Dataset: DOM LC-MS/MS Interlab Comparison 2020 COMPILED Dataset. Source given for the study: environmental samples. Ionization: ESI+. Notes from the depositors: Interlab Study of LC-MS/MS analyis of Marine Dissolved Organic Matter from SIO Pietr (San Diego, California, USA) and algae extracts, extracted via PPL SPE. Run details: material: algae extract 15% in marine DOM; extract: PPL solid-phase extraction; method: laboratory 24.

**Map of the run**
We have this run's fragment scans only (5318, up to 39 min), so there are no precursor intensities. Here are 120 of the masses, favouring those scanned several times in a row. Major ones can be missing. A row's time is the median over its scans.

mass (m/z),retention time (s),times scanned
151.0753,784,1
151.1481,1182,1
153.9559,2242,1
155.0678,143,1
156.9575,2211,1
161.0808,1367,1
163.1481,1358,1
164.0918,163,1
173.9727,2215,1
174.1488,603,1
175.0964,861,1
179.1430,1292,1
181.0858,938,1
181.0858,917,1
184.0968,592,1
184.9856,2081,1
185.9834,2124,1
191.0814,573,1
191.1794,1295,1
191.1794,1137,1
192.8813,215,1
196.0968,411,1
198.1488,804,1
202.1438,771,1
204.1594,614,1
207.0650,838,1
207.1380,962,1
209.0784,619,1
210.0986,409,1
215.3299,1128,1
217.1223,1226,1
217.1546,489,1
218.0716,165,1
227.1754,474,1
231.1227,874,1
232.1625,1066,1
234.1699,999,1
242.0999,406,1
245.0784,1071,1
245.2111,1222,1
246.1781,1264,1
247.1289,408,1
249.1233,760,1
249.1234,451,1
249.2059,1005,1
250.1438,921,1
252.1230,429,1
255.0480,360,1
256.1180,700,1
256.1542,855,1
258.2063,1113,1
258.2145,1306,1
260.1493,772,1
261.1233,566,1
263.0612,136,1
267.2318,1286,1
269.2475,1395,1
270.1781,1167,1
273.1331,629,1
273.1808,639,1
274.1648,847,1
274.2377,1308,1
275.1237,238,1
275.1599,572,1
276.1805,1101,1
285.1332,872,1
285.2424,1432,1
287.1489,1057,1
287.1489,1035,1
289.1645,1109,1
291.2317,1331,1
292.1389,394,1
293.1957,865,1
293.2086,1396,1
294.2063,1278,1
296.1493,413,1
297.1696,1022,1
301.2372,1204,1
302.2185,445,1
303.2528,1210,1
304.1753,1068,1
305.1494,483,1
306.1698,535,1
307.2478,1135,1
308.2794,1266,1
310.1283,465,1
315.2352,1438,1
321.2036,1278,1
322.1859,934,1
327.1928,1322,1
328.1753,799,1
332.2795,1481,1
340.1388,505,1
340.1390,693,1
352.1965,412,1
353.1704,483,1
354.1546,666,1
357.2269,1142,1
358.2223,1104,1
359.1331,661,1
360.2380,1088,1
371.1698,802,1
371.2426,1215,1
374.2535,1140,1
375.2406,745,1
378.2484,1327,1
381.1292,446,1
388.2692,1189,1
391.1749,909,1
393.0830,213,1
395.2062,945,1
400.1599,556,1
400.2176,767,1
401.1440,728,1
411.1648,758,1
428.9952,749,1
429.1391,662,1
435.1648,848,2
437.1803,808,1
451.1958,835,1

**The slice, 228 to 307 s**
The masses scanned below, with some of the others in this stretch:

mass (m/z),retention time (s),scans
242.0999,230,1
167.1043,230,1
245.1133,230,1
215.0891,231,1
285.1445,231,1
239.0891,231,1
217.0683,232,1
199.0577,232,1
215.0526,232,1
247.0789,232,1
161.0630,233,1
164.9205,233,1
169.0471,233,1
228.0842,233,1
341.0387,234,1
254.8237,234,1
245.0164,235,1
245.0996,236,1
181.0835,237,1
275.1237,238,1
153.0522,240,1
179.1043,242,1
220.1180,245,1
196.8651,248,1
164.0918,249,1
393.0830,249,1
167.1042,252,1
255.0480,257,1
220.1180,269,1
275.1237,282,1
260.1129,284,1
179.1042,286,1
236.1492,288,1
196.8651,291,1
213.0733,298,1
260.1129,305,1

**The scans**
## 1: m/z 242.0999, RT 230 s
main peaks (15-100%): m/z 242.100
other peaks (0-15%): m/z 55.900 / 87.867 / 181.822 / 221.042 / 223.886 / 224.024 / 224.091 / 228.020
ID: Ion formula C9H17NNaO5+; adduct and structure open. Another ion of the same compound would help confirm this.

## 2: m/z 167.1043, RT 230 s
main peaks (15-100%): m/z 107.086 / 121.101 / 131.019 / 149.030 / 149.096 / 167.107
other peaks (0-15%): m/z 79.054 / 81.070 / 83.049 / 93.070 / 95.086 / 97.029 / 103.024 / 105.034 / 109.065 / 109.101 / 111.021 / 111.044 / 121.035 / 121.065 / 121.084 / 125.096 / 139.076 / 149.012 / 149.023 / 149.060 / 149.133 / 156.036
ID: Ion formula C10H15O2+; adduct and structure open.
Fragment ions: m/z 79.054 C6H7+ loss of C4H8O2; m/z 81.070 C6H9+ loss of C4H6O2; m/z 83.049 C5H7O+ loss of C5H8O; m/z 93.070 C7H9+ loss of C3H6O2; m/z 95.086 C7H11+ loss of C3H4O2; m/z 97.029 C5H5O2+ loss of C5H10; m/z 105.034 C7H5O+; m/z 107.086 C8H11+ loss of C2H4O2; m/z 109.065 C7H9O+ loss of C3H6O; m/z 109.101 C8H13+ loss of C2H2O2; m/z 111.044 C6H7O2+ loss of C4H8; m/z 121.065 C8H9O+ loss of C2H6O; m/z 121.101 C9H13+ loss of CH2O2; m/z 125.096 C8H13O+ loss of C2H2O; m/z 139.076 C8H11O2+ loss of C2H4; m/z 149.096 C10H13O+ loss of H2O; m/z 167.107 C10H15O2+ precursor

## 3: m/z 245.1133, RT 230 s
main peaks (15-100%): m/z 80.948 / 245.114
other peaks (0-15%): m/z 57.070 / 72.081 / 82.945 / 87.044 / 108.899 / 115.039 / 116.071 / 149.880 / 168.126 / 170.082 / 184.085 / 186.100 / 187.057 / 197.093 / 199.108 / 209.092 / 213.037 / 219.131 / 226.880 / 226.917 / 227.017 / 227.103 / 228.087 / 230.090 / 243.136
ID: Ion formula C10H17N2O5+; adduct and structure open.
Fragment ions: m/z 72.081 C4H10N+ loss of C6H7NO5; m/z 87.044 C4H7O2+ loss of C6H10N2O3; m/z 115.039 C5H7O3+ loss of C5H10N2O2; m/z 116.071 C5H10NO2+ loss of C5H7NO3; m/z 170.082 C8H12NO3+ loss of C2H5NO2; m/z 197.093 C9H13N2O3+ loss of CH4O2; m/z 199.108 C9H15N2O3+ loss of CH2O2; m/z 209.092 C10H13N2O3+ loss of 2 H2O; m/z 227.103 C10H15N2O4+ loss of H2O; m/z 228.087 C10H14NO5+ loss of NH3; m/z 230.090 C9H14N2O5+•; m/z 245.114 C10H17N2O5+ precursor

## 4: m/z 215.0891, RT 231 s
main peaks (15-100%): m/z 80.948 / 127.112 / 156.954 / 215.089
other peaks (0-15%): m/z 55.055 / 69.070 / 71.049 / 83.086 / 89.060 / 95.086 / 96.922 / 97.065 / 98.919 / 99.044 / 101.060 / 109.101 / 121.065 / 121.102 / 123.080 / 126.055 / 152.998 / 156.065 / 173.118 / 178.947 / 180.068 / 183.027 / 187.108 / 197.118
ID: Best ion formula, uncertain: C8H16NaO5+. This spectrum alone may not be enough to confirm it.
Fragment ions: m/z 55.055 C4H7+ loss of C4H9NaO5; m/z 69.070 C5H9+ loss of C3H7NaO5; m/z 71.049 C4H7O+ loss of C4H9NaO4; m/z 83.086 C6H11+ loss of C2H5NaO5; m/z 89.060 C4H9O2+ loss of C4H7NaO3; m/z 95.086 C7H11+; m/z 97.065 C6H9O+; m/z 99.044 C5H7O2+; m/z 101.060 C5H9O2+ loss of C3H7NaO3; m/z 121.065 C8H9O+; m/z 123.080 C8H11O+; m/z 215.089 C8H16NaO5+ precursor

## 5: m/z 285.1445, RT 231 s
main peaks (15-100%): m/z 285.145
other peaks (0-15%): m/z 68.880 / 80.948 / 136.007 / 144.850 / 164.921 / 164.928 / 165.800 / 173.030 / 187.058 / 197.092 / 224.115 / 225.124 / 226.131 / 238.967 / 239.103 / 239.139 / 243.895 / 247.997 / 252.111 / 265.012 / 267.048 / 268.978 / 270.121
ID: [M+H]+ of C13H20N2O5; best candidate, uncertain: Palythene, CC=CNC1=C(OC)C(=NCC(=O)O)CC(O)(CO)C1.
Possible structures for C13H20N2O5 [M+H]+ (probability): 56% Palythene, CC=CNC1=C(OC)C(=NCC(=O)O)CC(O)(CO)C1; 44% other
Fragment ions: m/z 197.092 C9H13N2O3+ loss of C4H8O2; m/z 224.115 C11H16N2O3+•; m/z 225.124 C11H17N2O3+ loss of C2H4O2; m/z 226.131 C11H18N2O3+•; m/z 239.103 C11H15N2O4+ loss of C2H6O; m/z 239.139 C12H19N2O3+ loss of CH2O2; m/z 252.111 C12H16N2O4+•; m/z 270.121 C12H18N2O5+•; m/z 285.145 C13H21N2O5+ precursor

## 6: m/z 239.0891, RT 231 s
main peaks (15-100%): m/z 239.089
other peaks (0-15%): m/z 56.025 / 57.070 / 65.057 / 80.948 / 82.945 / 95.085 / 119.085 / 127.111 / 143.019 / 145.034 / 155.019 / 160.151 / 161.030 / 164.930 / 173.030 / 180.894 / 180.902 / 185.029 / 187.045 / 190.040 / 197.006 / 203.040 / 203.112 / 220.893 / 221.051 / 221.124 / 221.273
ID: Best ion formula, uncertain: C10H16NaO5+. Another ion of the same compound would help confirm this.

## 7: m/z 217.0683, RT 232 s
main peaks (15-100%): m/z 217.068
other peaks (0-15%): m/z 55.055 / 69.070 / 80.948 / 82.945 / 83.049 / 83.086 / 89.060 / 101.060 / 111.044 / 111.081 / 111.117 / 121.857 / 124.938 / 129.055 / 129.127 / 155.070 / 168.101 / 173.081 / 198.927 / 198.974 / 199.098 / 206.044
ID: Best ion formula, uncertain: C7H14NaO6+. Another ion of the same compound would help confirm this.

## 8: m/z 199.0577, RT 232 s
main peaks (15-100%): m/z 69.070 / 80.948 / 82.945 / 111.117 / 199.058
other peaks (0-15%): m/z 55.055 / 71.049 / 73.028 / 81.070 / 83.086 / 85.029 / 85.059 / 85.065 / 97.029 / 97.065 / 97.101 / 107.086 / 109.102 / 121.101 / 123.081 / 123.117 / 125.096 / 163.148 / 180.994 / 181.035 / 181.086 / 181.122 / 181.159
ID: Best ion formula, uncertain: C7H12NaO5+. Some main peaks are unassigned, so the spectrum may be mixed.

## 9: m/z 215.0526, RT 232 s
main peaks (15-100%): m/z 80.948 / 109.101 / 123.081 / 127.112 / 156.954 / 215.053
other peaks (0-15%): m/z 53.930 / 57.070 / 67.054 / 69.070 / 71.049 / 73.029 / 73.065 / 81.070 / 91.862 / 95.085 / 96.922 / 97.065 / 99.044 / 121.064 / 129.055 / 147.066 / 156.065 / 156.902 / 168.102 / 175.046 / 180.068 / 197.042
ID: Best ion formula, uncertain: C7H12NaO6+.

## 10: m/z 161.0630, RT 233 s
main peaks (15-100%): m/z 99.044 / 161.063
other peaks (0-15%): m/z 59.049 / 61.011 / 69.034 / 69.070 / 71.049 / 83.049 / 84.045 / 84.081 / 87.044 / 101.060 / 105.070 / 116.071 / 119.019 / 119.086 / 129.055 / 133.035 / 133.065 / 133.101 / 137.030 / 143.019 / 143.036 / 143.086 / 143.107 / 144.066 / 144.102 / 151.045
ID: Best ion formula, uncertain: C7H13O2S+. This spectrum alone may not be enough to confirm it.
Fragment ions: m/z 61.011 C2H5S+ loss of C5H8O2; m/z 71.049 C4H7O+ loss of C3H6OS; m/z 87.044 C4H7O2+ loss of C3H6S; m/z 99.044 C5H7O2+ loss of C2H6S; m/z 101.060 C5H9O2+ loss of C2H4S; m/z 161.063 C7H13O2S+ precursor

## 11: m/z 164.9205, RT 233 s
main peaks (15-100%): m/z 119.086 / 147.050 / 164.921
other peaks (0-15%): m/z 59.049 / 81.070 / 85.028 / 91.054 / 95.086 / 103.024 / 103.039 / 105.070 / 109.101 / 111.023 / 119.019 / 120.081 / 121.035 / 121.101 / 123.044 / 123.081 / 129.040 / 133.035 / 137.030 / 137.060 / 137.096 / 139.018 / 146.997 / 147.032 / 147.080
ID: Unassigned.

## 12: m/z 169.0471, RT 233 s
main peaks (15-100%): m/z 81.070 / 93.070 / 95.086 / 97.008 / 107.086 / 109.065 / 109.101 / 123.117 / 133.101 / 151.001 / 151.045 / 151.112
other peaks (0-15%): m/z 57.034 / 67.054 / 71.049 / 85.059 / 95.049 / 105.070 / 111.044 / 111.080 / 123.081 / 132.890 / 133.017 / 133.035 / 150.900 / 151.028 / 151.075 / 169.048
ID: Best ion formula, uncertain: C6H10NaO4+. Some main peaks are unassigned, so the spectrum may be mixed.

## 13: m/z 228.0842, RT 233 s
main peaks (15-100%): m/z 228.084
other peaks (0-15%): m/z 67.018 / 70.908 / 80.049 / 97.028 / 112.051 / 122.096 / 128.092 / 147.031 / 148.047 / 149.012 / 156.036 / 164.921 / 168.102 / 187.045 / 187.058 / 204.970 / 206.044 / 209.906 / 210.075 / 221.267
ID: Best ion formula, uncertain: C8H15NNaO5+. This spectrum alone may not be enough to confirm it.

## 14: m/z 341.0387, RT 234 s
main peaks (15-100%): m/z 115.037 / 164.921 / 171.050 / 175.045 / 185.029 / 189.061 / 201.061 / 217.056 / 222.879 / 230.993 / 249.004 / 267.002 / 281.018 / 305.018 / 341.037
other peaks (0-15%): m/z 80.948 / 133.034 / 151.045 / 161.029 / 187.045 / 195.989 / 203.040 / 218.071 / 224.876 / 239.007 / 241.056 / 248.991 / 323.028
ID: Neutral losses: H2O to 323.028, 2 H2O to 305.018, C2H4O2 to 281.018.

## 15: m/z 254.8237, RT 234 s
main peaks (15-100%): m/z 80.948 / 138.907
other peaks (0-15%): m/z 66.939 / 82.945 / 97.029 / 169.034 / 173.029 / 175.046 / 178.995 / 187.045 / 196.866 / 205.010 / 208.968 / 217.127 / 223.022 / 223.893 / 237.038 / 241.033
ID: Likely salt cluster ion: Cl4Na5+.

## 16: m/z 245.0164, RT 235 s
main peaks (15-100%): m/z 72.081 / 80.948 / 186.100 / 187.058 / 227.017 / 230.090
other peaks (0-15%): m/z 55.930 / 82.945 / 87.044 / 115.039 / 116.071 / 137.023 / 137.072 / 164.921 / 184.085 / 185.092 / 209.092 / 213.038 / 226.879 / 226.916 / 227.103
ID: Unassigned.

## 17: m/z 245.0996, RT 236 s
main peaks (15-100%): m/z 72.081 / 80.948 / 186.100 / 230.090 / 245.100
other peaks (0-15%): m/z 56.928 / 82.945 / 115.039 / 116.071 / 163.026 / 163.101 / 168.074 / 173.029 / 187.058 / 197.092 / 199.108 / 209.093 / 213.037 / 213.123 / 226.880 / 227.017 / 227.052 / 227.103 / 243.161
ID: Low-mass fragments fit 116.071 C5H10NO2+, 72.081 C4H10N+.

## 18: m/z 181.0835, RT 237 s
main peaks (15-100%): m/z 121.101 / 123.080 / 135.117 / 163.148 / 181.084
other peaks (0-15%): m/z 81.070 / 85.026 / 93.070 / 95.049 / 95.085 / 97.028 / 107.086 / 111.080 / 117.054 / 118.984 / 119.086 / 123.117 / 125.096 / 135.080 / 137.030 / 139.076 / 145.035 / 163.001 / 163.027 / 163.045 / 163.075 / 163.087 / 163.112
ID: Ion formula C8H14NaO3+; adduct and structure open. Another ion of the same compound would help confirm this.
Fragment ions: m/z 81.070 C6H9+ loss of C2H5NaO3; m/z 85.026 C2H6NaO2+ loss of C6H8O; m/z 93.070 C7H9+; m/z 95.049 C6H7O+; m/z 95.085 C7H11+ loss of CH3NaO3; m/z 97.028 C5H5O2+; m/z 107.086 C8H11+; m/z 111.080 C7H11O+ loss of CH3NaO2; m/z 117.054 C5H9O3+ loss of C3H5Na; m/z 123.080 C8H11O+; m/z 139.076 C8H11O2+; m/z 181.084 C8H14NaO3+ precursor

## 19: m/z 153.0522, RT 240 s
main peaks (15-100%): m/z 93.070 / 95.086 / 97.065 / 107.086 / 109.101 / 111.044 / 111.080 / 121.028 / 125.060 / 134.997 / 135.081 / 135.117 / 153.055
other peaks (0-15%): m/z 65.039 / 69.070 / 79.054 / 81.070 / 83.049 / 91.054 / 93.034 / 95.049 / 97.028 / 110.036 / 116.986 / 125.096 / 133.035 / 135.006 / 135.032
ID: Ion formula C8H9O3+; adduct and structure open.
Fragment ions: m/z 65.039 C5H5+ loss of C3H4O3; m/z 69.070 C5H9+ loss of C3O3; m/z 79.054 C6H7+ loss of C2H2O3; m/z 81.070 C6H9+ loss of C2O3; m/z 83.049 C5H7O+ loss of C3H2O2; m/z 91.054 C7H7+ loss of CH2O3; m/z 93.034 C6H5O+ loss of C2H4O2; m/z 95.049 C6H7O+ loss of C2H2O2; m/z 97.028 C5H5O2+ loss of C3H4O; m/z 97.065 C6H9O+ loss of C2O2; m/z 111.044 C6H7O2+ loss of C2H2O; m/z 121.028 C7H5O2+ loss of CH4O; m/z 125.060 C7H9O2+ loss of CO; m/z 153.055 C8H9O3+ precursor

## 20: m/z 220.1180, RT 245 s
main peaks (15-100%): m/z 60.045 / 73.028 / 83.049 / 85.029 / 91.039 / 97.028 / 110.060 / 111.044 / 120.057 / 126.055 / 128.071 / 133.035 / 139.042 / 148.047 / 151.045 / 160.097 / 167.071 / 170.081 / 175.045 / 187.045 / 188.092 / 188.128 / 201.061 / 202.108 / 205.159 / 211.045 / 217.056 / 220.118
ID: C9H18NO5+; most likely C9H17NO5 as [M+H]+. No structure assigned.
Fragment ions: m/z 60.045 C2H6NO+ loss of C7H12O4; m/z 73.028 C3H5O2+ loss of C6H13NO3; m/z 83.049 C5H7O+ loss of C4H11NO4; m/z 85.029 C4H5O2+ loss of C5H13NO3; m/z 91.039 C3H7O3+ loss of C6H11NO2; m/z 97.028 C5H5O2+; m/z 110.060 C6H8NO+; m/z 111.044 C6H7O2+; m/z 120.057 C8H8O+•; m/z 126.055 C6H8NO2+; m/z 128.071 C6H10NO2+ loss of C3H8O3; m/z 160.097 C7H14NO3+ loss of C2H4O2; m/z 167.071 C9H11O3+ loss of 2 H2O + NH3; m/z 170.081 C8H12NO3+; m/z 188.092 C8H14NO4+ loss of CH4O; m/z 202.108 C9H16NO4+ loss of H2O; m/z 220.118 C9H18NO5+ precursor

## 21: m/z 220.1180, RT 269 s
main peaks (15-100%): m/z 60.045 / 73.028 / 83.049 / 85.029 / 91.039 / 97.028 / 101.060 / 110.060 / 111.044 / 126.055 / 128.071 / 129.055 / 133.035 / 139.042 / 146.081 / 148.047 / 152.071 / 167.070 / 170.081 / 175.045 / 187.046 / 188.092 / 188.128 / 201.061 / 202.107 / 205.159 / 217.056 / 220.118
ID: C9H18NO5+; most likely C9H17NO5 as [M+H]+. No structure assigned. Likely class: Organooxygen compounds.
Fragment ions: m/z 60.045 C2H6NO+ loss of C7H12O4; m/z 73.028 C3H5O2+ loss of C6H13NO3; m/z 83.049 C5H7O+ loss of C4H11NO4; m/z 85.029 C4H5O2+ loss of C5H13NO3; m/z 91.039 C3H7O3+ loss of C6H11NO2; m/z 97.028 C5H5O2+; m/z 101.060 C5H9O2+ loss of C4H9NO3; m/z 110.060 C6H8NO+; m/z 111.044 C6H7O2+; m/z 126.055 C6H8NO2+; m/z 128.071 C6H10NO2+ loss of C3H8O3; m/z 129.055 C6H9O3+ loss of C3H9NO2; m/z 146.081 C6H12NO3+ loss of C3H6O2; m/z 152.071 C8H10NO2+; m/z 167.070 C9H11O3+ loss of 2 H2O + NH3; m/z 170.081 C8H12NO3+; m/z 188.092 C8H14NO4+ loss of CH4O; m/z 202.107 C9H16NO4+ loss of H2O; m/z 220.118 C9H18NO5+ precursor

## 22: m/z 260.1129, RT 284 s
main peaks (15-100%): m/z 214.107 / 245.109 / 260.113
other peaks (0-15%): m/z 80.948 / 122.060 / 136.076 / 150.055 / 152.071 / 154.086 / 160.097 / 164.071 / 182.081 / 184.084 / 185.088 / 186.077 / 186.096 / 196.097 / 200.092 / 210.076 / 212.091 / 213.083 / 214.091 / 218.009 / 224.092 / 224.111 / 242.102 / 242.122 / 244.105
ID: Ion formula C11H18NO6+; adduct and structure open.
Fragment ions: m/z 122.060 C7H8NO+ loss of C4H10O5; m/z 136.076 C8H10NO+ loss of C3H8O5; m/z 150.055 C8H8NO2+; m/z 152.071 C8H10NO2+ loss of C3H8O4; m/z 154.086 C8H12NO2+ loss of C3H6O4; m/z 160.097 C7H14NO3+ loss of C4H4O3; m/z 164.071 C9H10NO2+; m/z 182.081 C9H12NO3+ loss of C2H6O3; m/z 186.077 C8H12NO4+ loss of C3H6O2; m/z 196.097 C10H14NO3+ loss of CH2O2 + H2O; m/z 200.092 C9H14NO4+ loss of C2H4O2; m/z 210.076 C10H12NO4+; m/z 212.091 C10H14NO4+ loss of CH4O2; m/z 214.107 C10H16NO4+ loss of CH2O2; m/z 224.092 C11H14NO4+ loss of 2 H2O; m/z 242.102 C11H16NO5+ loss of H2O; m/z 260.113 C11H18NO6+ precursor

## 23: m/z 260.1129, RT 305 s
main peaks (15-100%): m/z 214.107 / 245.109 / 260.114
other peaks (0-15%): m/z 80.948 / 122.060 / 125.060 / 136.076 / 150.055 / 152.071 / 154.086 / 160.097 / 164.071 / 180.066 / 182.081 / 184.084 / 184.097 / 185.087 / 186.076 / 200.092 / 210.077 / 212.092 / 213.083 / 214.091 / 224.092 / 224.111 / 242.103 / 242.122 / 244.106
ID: C11H18NO6+; most likely C11H17NO6 as [M+H]+. No structure assigned.
Fragment ions: m/z 122.060 C7H8NO+ loss of C4H10O5; m/z 125.060 C7H9O2+ loss of C4H9NO4; m/z 136.076 C8H10NO+ loss of C3H8O5; m/z 150.055 C8H8NO2+; m/z 152.071 C8H10NO2+ loss of C3H8O4; m/z 154.086 C8H12NO2+ loss of C3H6O4; m/z 160.097 C7H14NO3+ loss of C4H4O3; m/z 164.071 C9H10NO2+; m/z 180.066 C9H10NO3+; m/z 182.081 C9H12NO3+ loss of C2H6O3; m/z 184.097 C9H14NO3+ loss of C2H4O3; m/z 186.076 C8H12NO4+ loss of C3H6O2; m/z 200.092 C9H14NO4+ loss of C2H4O2; m/z 210.077 C10H12NO4+; m/z 212.092 C10H14NO4+ loss of CH4O2; m/z 214.107 C10H16NO4+ loss of CH2O2; m/z 224.092 C11H14NO4+ loss of 2 H2O; m/z 242.103 C11H16NO5+ loss of H2O; m/z 260.114 C11H18NO6+ precursor

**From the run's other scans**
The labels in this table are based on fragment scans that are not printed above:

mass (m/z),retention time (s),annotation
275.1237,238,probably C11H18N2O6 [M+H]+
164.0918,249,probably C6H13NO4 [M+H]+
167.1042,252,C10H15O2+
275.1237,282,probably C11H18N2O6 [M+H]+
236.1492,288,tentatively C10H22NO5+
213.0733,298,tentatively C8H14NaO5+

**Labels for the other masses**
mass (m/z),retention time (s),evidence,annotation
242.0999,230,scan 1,probably C9H17NNaO5+
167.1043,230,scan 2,C10H15O2+
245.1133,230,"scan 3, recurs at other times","C10H17N2O5+ (perhaps background, or a peak's tail)"
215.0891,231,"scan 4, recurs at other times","tentatively C8H16NaO5+ (perhaps background, or a peak's tail)"
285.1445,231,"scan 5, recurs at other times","tentatively Palythene, C13H20N2O5 [M+H]+ (perhaps background, or a peak's tail)"
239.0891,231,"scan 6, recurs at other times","tentatively C10H16NaO5+ (perhaps background, or a peak's tail)"
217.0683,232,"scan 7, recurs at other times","tentatively C7H14NaO6+ (perhaps background, or a peak's tail)"
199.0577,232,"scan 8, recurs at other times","tentatively C7H12NaO5+ (the spectrum may be mixed) (perhaps background, or a peak's tail)"
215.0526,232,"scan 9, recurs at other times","tentatively C7H12NaO6+ (perhaps background, or a peak's tail)"
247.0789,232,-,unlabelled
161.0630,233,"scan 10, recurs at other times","tentatively C7H13O2S+ (perhaps background, or a peak's tail)"
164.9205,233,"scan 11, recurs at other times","unlabelled (perhaps background, or a peak's tail)"
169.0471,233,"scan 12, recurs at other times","tentatively C6H10NaO4+ (the spectrum may be mixed) (perhaps background, or a peak's tail)"
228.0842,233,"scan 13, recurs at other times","tentatively C8H15NNaO5+ (perhaps background, or a peak's tail)"
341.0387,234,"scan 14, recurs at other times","unlabelled (perhaps background, or a peak's tail)"
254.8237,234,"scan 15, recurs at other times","probably a salt cluster ion (perhaps background, or a peak's tail)"
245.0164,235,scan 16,unlabelled
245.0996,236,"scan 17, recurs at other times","unlabelled (perhaps background, or a peak's tail)"
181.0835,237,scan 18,probably C8H14NaO3+
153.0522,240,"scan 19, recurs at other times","C8H9O3+ (perhaps background, or a peak's tail)"
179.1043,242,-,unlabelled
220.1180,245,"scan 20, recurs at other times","probably C9H17NO5 [M+H]+ (perhaps background, or a peak's tail)"
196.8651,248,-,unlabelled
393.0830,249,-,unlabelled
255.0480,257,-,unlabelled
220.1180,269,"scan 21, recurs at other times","probably C9H17NO5 [M+H]+ (perhaps background, or a peak's tail)"
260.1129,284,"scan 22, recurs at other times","C11H18NO6+ (perhaps background, or a peak's tail)"
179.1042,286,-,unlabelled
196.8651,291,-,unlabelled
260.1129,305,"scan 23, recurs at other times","probably C11H17NO6 [M+H]+ (perhaps background, or a peak's tail)"